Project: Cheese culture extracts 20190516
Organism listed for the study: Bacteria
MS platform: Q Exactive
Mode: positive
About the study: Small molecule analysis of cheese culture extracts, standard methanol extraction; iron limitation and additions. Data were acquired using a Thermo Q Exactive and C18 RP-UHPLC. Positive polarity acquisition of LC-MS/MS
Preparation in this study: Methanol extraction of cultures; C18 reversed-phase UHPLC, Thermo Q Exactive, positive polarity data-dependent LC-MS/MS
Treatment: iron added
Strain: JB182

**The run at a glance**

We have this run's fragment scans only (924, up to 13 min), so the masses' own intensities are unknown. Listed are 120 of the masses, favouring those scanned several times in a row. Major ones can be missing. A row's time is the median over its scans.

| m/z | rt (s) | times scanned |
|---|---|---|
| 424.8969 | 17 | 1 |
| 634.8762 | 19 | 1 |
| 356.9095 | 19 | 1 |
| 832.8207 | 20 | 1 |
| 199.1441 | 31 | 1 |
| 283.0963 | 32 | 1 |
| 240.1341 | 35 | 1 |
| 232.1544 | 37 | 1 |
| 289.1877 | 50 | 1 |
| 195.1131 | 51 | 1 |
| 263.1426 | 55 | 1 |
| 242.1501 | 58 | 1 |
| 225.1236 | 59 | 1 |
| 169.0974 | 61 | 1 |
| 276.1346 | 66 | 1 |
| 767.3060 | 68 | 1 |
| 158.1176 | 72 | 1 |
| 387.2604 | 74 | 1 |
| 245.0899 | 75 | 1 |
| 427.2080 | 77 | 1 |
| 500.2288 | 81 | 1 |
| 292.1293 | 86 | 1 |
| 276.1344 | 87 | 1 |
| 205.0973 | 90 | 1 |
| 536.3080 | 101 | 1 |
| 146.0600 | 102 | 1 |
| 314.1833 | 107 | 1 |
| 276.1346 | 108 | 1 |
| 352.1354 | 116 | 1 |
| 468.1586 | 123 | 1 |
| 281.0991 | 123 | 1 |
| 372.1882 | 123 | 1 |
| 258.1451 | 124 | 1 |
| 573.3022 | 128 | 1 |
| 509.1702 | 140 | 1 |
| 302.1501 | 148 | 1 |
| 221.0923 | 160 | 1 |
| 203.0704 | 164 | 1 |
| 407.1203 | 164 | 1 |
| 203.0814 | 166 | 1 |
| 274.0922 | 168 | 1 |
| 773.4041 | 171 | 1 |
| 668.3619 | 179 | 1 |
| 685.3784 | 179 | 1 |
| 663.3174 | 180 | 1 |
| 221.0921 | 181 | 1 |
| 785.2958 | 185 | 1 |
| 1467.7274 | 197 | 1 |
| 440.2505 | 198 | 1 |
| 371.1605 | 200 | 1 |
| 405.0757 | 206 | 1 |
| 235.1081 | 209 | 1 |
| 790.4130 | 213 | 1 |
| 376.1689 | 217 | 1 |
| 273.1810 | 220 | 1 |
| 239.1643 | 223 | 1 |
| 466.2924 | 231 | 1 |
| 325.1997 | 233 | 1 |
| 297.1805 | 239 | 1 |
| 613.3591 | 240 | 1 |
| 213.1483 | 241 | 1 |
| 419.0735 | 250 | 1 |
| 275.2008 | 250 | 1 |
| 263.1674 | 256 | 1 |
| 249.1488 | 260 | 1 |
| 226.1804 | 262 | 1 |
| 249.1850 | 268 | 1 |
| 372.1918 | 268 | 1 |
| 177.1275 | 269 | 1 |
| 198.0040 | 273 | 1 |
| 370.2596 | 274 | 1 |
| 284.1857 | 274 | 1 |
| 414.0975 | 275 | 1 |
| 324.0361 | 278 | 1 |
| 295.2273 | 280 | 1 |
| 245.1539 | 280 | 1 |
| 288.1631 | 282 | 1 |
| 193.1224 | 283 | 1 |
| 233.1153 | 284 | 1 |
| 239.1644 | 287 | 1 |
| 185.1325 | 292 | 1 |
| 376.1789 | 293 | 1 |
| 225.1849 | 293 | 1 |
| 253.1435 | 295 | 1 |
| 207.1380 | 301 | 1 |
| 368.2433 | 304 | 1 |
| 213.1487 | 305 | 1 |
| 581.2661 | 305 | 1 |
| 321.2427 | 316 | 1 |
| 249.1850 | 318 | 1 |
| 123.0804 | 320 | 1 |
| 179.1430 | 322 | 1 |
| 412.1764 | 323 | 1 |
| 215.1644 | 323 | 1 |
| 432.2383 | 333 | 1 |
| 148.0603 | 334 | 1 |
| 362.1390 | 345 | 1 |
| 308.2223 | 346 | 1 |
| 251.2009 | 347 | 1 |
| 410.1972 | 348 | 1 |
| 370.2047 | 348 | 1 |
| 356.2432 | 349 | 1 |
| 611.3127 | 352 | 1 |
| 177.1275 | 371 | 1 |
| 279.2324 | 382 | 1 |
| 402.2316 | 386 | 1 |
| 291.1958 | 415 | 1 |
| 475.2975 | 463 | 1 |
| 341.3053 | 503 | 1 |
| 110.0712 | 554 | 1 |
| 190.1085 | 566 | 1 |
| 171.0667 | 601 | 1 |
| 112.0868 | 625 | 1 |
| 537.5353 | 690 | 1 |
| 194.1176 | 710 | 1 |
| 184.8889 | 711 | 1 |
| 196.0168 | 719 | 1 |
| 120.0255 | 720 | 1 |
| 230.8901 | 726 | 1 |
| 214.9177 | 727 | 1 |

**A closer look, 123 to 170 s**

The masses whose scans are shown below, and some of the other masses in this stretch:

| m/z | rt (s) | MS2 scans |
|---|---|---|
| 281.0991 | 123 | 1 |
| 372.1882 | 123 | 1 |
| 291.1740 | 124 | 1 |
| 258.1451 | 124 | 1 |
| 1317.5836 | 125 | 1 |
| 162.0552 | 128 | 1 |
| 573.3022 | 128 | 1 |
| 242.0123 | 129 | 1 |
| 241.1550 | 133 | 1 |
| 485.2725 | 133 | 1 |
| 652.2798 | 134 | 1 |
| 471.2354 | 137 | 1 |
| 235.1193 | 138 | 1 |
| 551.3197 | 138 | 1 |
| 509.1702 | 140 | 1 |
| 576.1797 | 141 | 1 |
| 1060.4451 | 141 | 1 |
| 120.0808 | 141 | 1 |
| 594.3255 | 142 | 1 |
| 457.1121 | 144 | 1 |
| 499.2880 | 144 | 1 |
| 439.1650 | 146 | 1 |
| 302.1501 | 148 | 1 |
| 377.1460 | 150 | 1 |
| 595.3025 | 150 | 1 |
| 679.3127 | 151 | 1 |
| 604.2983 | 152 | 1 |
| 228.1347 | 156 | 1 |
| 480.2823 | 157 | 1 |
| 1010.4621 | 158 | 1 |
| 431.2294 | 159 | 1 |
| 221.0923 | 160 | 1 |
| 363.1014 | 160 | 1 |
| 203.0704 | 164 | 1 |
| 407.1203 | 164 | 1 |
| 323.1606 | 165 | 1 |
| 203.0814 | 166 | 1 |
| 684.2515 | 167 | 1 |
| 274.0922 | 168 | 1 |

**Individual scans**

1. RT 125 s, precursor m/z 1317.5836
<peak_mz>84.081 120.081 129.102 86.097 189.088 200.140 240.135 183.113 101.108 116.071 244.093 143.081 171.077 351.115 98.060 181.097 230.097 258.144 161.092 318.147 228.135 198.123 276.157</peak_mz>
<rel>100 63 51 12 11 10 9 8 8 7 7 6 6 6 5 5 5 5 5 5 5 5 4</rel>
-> Small ions: 171.077 C7H11N2O3+, 143.081 C6H11N2O2+, 129.102 C6H13N2O+, 120.081 C8H10N+, 116.071 C5H10NO2+, 101.108 C5H13N2+, 98.060 C5H8NO+, 86.097 C5H12N+, 84.081 C5H10N+.

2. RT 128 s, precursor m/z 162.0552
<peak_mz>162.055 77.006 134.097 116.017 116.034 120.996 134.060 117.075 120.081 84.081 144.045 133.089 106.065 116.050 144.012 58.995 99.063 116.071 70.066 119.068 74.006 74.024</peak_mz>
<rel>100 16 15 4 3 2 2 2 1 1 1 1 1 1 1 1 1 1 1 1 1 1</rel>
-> Tentative composition C9H8NO2+.

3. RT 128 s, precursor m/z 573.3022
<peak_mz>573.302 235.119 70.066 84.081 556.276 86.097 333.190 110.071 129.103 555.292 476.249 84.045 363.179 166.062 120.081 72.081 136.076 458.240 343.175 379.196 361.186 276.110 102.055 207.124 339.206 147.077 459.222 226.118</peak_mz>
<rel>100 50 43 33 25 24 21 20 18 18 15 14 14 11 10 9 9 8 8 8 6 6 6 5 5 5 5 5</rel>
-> Candidate ion formulas, none certain: C31H46ClN4O2S+, score 0.23. Neutral losses: NH3 to 556.276, H2O to 555.292. Small ions: 147.077 C5H11N2O3+, 136.076 C8H10NO+, 129.103 C6H13N2O+, 120.081 C8H10N+, 110.071 C5H8N3+, 102.055 C4H8NO2+, 86.097 C5H12N+, 84.081 C5H10N+, 84.045 C4H6NO+, 72.081 C4H10N+, 70.066 C4H8N+.

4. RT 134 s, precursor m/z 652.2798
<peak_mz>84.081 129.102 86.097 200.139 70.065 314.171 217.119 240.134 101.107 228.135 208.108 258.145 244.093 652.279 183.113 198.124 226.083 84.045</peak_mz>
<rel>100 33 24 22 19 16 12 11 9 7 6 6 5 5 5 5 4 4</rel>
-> Small ions: 129.102 C6H13N2O+, 101.107 C5H13N2+, 86.097 C5H12N+, 84.081 C5H10N+, 70.065 C4H8N+.

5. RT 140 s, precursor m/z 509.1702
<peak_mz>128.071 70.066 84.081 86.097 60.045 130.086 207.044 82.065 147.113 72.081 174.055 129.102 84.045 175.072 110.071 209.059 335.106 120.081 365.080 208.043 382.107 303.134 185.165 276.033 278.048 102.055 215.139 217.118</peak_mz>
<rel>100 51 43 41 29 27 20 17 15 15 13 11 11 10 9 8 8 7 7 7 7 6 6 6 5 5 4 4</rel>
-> Candidate ion formulas, none certain: C22H29N4O8S+, score 0.16; C30H25N2O6+, score 0.11. Small ions: 147.113 C6H15N2O2+, 130.086 C6H12NO2+, 129.102 C6H13N2O+, 128.071 C6H10NO2+, 120.081 C8H10N+, 110.071 C5H8N3+, 86.097 C5H12N+, 84.081 C5H10N+, 84.045 C4H6NO+, 82.065 C5H8N+, 72.081 C4H10N+, 70.066 C4H8N+, 60.045 C2H6NO+.

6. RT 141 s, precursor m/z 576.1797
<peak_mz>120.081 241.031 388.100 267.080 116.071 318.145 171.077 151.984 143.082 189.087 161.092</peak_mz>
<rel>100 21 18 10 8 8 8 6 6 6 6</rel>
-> Candidate ion formulas, none certain: C30H30N3O7S+, score 0.11. Small ions: 171.077 C7H11N2O3+, 161.092 C6H13N2O3+, 143.082 C6H11N2O2+, 120.081 C8H10N+, 116.071 C5H10NO2+.

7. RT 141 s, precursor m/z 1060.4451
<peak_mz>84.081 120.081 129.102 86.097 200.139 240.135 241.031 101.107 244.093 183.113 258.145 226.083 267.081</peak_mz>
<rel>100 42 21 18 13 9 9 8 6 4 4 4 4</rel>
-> Small ions: 129.102 C6H13N2O+, 120.081 C8H10N+, 101.107 C5H13N2+, 86.097 C5H12N+, 84.081 C5H10N+.

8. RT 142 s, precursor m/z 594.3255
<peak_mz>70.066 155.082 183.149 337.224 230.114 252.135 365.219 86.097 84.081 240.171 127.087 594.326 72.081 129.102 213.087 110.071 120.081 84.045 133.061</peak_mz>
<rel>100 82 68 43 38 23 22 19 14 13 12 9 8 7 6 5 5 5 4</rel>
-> Tentatively CCC(C)C(NC(=O)C1CCCN1C(=O)CNC(=O)C1CCCN1)C(=O)N1CCCC1C(=O)NC(CC(N)=O)C(=O)O or a related isomer (C27H43N7O8, [M+H]+).
Peak assignments: 594.326 C27H44N7O8+ precursor; 365.219 C18H29N4O4+; 337.224 C17H29N4O3+; 252.135 C12H18N3O3+; 240.171 C12H22N3O2+; 230.114 C9H16N3O4+; 213.087 C9H13N2O4+; 183.149 C10H19N2O+; 155.082 C7H11N2O2+; 133.061 C4H9N2O3+; 129.102 C6H13N2O+; 127.087 C6H11N2O+; 120.081 C8H10N+; 110.071 C5H8N3+; 86.097 C5H12N+; 84.081 C5H10N+; 84.045 C4H6NO+; 72.081 C4H10N+; 70.066 C4H8N+

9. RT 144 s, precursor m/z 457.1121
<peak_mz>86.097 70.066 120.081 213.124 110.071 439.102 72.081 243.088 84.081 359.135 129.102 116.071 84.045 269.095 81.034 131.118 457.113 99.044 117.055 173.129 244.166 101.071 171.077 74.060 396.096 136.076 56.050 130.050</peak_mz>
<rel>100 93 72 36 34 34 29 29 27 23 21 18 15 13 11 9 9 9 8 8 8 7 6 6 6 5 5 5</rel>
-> [M+H]+ of C17H21N4O9P; best candidate, uncertain: flavin mononucleotide, Cc1cc2nc3c(O)nc(=O)nc-3n(CC(O)C(O)C(O)COP(=O)(O)O)c2cc1C.
Structure candidates for C17H21N4O9P [M+H]+, most likely first: flavin mononucleotide, Cc1cc2nc3c(O)nc(=O)nc-3n(CC(O)C(O)C(O)COP(=O)(O)O)c2cc1C 0.60; Cc1cc2nc3c(=O)[nH]c(=O)nc-3n(CC(O)C(OP(=O)(O)O)C(O)CO)c2cc1C 0.14; Cc1cc2nc3c(=O)[nH]c(=O)nc-3n(CC(O)C(O)C(CO)OP(=O)(O)O)c2cc1C 0.09; Cc1ccc2c(nc3c(=O)[nH]c(=O)nc-3n2CC(O)C(O)C(O)COP(=O)(O)O)c1C 0.06; Cc1cc2nc3c(=O)n(P(=O)(O)O)c(=O)nc-3n(CC(O)C(O)C(O)CO)c2cc1C 0.05; not listed 0.06
Peak assignments: 457.113 C17H22N4O9P+ precursor; 439.102 C17H20N4O8P+ (H2O lost); 396.096 C16H19N3O7P+ (CH3NO2 lost); 359.135 C17H19N4O5+ (H3PO4 lost); 243.088 C12H11N4O2+; 213.124 C10H17N2O3+; 173.129 C8H17N2O2+; 171.077 C7H11N2O3+; 136.076 C8H10NO+; 131.118 C6H15N2O+; 130.050 C5H8NO3+; 129.102 C6H13N2O+; 120.081 C8H10N+; 117.055 C5H9O3+; 116.071 C5H10NO2+; 110.071 C5H8N3+; 101.071 C4H9N2O+; 99.044 C5H7O2+; 86.097 C5H12N+; 84.081 C5H10N+; 84.045 C4H6NO+; 81.034 C5H5O+; 74.060 C3H8NO+; 72.081 C4H10N+; 70.066 C4H8N+; 56.050 C3H6N+

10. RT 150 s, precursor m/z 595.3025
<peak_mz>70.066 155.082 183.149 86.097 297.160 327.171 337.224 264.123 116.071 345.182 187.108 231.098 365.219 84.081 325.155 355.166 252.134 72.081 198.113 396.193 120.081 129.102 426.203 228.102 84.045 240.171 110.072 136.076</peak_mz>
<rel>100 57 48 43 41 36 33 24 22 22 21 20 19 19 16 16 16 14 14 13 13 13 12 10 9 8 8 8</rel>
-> Candidate ion formulas, none certain: C33H43N2O8+, score 0.11. Small ions: 155.082 C7H11N2O2+, 136.076 C8H10NO+, 129.102 C6H13N2O+, 120.081 C8H10N+, 116.071 C5H10NO2+, 110.072 C5H8N3+, 86.097 C5H12N+, 84.081 C5H10N+, 84.045 C4H6NO+, 72.081 C4H10N+, 70.066 C4H8N+.

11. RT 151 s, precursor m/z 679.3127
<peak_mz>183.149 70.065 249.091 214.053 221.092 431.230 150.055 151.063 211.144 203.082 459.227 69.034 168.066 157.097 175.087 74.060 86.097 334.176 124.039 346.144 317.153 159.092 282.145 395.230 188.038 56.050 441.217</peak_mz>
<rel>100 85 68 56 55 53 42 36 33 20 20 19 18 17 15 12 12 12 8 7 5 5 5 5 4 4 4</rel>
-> Likely formula C31H46N6O9S ([M+H]+, ion C31H47N6O9S+). Class: Polypeptides.
Peak assignments: 395.230 C19H31N4O5+; 334.176 C17H24N3O4+; 282.145 C13H20N3O4+; 221.092 C11H13N2O3+; 214.053 C9H12NO3S+; 211.144 C11H19N2O2+; 203.082 C11H11N2O2+; 188.038 C7H10NO3S+; 183.149 C10H19N2O+; 175.087 C10H11N2O+; 168.066 C8H10NO3+; 159.092 C10H11N2+; 157.097 C7H13N2O2+; 151.063 C8H9NO2+•; 150.055 C8H8NO2+; 124.039 C6H6NO2+; 86.097 C5H12N+; 74.060 C3H8NO+; 70.065 C4H8N+; 69.034 C4H5O+; 56.050 C3H6N+

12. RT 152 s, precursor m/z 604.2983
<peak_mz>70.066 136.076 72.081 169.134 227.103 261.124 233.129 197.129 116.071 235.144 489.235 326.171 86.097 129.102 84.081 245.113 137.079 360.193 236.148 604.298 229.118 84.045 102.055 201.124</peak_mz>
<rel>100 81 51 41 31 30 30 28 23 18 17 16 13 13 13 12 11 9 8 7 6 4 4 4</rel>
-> Likely beta-casochemotide-1, CC(C)C(NC(=O)C1CCCN1C(=O)C(N)Cc1ccc(O)cc1)C(=O)NC(CCC(=O)O)C(=O)N1CCCC1C(=O)O or a close isomer (C29H41N5O9, [M+H]+).
Peak assignments: 604.298 C29H42N5O9+ precursor; 489.235 C24H33N4O7+; 360.193 C19H26N3O4+; 326.171 C15H24N3O5+; 261.124 C14H17N2O3+; 245.113 C10H17N2O5+; 235.144 C13H19N2O2+; 233.129 C13H17N2O2+; 229.118 C10H17N2O4+; 227.103 C10H15N2O4+; 201.124 C9H17N2O3+; 197.129 C10H17N2O2+; 169.134 C9H17N2O+; 136.076 C8H10NO+; 129.102 C6H13N2O+; 116.071 C5H10NO2+; 102.055 C4H8NO2+; 86.097 C5H12N+; 84.081 C5H10N+; 84.045 C4H6NO+; 72.081 C4H10N+; 70.066 C4H8N+

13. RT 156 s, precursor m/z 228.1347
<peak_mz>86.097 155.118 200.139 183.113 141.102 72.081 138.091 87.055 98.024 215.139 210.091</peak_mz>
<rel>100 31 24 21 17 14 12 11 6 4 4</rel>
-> Tentative composition C10H18N3O3+. The call may need more than this one scan.
Peak assignments: 200.139 C9H18N3O2+ (CO lost); 183.113 C9H15N2O2+ (CH3NO lost); 155.118 C8H15N2O+ (C2H3NO2 lost); 141.102 C7H13N2O+ (C3H5NO2 lost); 138.091 C8H12NO+ (C2H6N2O2 lost); 98.024 C4H4NO2+; 87.055 C3H7N2O+; 86.097 C5H12N+; 72.081 C4H10N+

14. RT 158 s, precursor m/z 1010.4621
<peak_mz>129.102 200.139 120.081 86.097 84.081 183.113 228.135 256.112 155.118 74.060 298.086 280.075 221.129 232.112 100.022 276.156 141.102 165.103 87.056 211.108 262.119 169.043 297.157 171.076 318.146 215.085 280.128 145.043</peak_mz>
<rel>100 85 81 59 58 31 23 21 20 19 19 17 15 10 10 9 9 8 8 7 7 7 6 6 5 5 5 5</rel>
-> Small ions: 171.076 C7H11N2O3+, 165.103 C9H13N2O+, 155.118 C8H15N2O+, 141.102 C7H13N2O+, 129.102 C6H13N2O+, 120.081 C8H10N+, 87.056 C3H7N2O+, 86.097 C5H12N+, 84.081 C5H10N+, 74.060 C3H8NO+.

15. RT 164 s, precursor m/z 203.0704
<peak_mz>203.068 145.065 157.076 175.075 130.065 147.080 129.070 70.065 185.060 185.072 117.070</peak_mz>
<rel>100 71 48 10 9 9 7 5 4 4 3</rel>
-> Neutral losses: CO to 175.075. Small ions: 157.076 C10H9N2+, 130.065 C9H8N+, 129.070 C10H9+, 70.065 C4H8N+.

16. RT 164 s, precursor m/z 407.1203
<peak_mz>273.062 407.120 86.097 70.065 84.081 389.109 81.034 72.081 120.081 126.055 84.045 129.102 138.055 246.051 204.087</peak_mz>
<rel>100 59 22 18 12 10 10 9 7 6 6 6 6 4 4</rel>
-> Tentatively O=c1nc2n(CC(O)C(O)C(O)CO)c3cc4c(cc3nc-2c(=O)[nH]1)OCCO4 or a related isomer (C17H18N4O8, [M+H]+).
Peak assignments: 407.120 C17H19N4O8+ precursor; 389.109 C17H17N4O7+ (H2O lost); 273.062 C12H9N4O4+; 246.051 C11H8N3O4+; 204.087 C8H14NO5+; 138.055 C7H8NO2+; 129.102 C6H13N2O+; 126.055 C6H8NO2+; 120.081 C8H10N+; 86.097 C5H12N+; 84.081 C5H10N+; 84.045 C4H6NO+; 81.034 C5H5O+; 72.081 C4H10N+; 70.065 C4H8N+

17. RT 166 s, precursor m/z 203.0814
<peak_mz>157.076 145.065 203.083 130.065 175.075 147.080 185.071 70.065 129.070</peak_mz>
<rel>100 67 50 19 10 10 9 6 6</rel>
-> Composition C11H11N2O2+; not identified further.
Peak assignments: 203.083 C11H11N2O2+ precursor; 185.071 C11H9N2O+ (H2O lost); 157.076 C10H9N2+ (CH2O2 lost); 147.080 C10H11O+ (CN2O lost); 145.065 C10H9O+ (CH2N2O lost); 130.065 C9H8N+ (C2H3NO2 lost); 129.070 C10H9+ (CH2N2O2 lost)

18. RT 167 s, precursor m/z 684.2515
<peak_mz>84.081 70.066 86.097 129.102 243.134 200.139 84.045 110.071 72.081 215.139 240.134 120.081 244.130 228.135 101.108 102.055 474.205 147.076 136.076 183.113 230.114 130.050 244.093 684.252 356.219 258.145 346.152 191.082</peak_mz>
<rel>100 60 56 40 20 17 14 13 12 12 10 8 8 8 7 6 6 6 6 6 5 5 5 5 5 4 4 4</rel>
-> Candidate ion formulas, none certain: C32H38N5O12+, score 0.12. Small ions: 147.076 C5H11N2O3+, 136.076 C8H10NO+, 130.050 C5H8NO3+, 129.102 C6H13N2O+, 120.081 C8H10N+, 110.071 C5H8N3+, 102.055 C4H8NO2+, 101.108 C5H13N2+, 86.097 C5H12N+, 84.081 C5H10N+, 84.045 C4H6NO+, 72.081 C4H10N+, 70.066 C4H8N+.

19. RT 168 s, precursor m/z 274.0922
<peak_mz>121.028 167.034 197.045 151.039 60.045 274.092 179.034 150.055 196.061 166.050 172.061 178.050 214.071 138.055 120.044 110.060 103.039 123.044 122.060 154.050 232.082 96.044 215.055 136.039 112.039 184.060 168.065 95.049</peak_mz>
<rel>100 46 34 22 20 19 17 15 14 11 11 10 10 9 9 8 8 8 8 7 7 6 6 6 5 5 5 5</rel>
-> Composition C11H16NO7+; not identified further.
Peak assignments: 274.092 C11H16NO7+ precursor; 232.082 C9H14NO6+ (C2H2O lost); 215.055 C9H11O6+ (C2H5NO lost); 214.071 C9H12NO5+ (C2H4O2 lost); 197.045 C9H9O5+ (C2H7NO2 lost); 196.061 C9H10NO4+ (C2H6O3 lost); 184.060 C8H10NO4+ (C3H6O3 lost); 179.034 C9H7O4+; 178.050 C9H8NO3+; 172.061 C7H10NO4+; 168.065 C8H10NO3+; 167.034 C8H7O4+; 166.050 C8H8NO3+; 154.050 C7H8NO3+; 151.039 C8H7O3+; 150.055 C8H8NO2+; 138.055 C7H8NO2+; 136.039 C7H6NO2+; 123.044 C7H7O2+; 122.060 C7H8NO+; 121.028 C7H5O2+; 120.044 C7H6NO+; 112.039 C5H6NO2+; 110.060 C6H8NO+; 103.039 C4H7O3+; 96.044 C5H6NO+; 95.049 C6H7O+; 60.045 C2H6NO+

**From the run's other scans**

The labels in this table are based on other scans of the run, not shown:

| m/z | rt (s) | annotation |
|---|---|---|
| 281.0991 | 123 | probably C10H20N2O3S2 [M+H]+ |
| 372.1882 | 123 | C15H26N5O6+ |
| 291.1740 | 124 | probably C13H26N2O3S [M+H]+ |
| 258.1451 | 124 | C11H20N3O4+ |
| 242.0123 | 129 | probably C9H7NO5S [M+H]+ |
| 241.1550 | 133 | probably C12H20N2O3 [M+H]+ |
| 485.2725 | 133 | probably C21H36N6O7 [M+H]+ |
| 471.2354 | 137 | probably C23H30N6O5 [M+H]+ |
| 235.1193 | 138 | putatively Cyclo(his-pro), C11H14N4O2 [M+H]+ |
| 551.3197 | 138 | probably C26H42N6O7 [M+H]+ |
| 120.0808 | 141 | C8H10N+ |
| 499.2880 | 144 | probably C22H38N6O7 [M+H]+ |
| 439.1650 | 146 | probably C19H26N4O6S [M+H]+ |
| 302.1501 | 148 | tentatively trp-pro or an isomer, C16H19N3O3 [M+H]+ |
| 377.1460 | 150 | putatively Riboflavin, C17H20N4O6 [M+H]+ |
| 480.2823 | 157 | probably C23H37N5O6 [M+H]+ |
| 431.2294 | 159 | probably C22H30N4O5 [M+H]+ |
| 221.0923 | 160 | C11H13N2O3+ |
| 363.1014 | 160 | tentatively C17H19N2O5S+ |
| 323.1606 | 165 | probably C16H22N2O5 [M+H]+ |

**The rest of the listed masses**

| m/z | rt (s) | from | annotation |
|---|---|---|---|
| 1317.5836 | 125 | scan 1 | no label |
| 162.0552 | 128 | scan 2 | tentatively C9H8NO2+ |
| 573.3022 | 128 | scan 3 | no label |
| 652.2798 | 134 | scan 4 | no label |
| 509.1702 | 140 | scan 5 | no label |
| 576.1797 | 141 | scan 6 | no label |
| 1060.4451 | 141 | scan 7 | no label |
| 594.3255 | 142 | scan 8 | tentatively CCC(C)C(NC(=O)C1CCCN1C(=O)CNC(=O)C1CCCN1)C(=O)N1CCCC1C(=O)NC(CC(N)=O)C(=O)O or an isomer, C27H43N7O8 [M+H]+ |
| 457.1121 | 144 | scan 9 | tentatively flavin mononucleotide, C17H21N4O9P [M+H]+ |
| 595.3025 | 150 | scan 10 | no label |
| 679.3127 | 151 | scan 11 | probably C31H46N6O9S [M+H]+ |
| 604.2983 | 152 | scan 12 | likely beta-casochemotide-1 or an isomer, C29H41N5O9 [M+H]+ |
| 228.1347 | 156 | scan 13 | tentatively C10H18N3O3+ |
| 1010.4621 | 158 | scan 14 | no label |
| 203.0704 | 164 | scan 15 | no label |
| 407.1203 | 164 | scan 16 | tentatively O=c1nc2n(CC(O)C(O)C(O)CO)c3cc4c(cc3nc-2c(=O)[nH]1)OCCO4 or an isomer, C17H18N4O8 [M+H]+ |
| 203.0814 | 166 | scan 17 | C11H11N2O2+ |
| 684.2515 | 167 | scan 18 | no label |
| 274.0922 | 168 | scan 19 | C11H16NO7+ |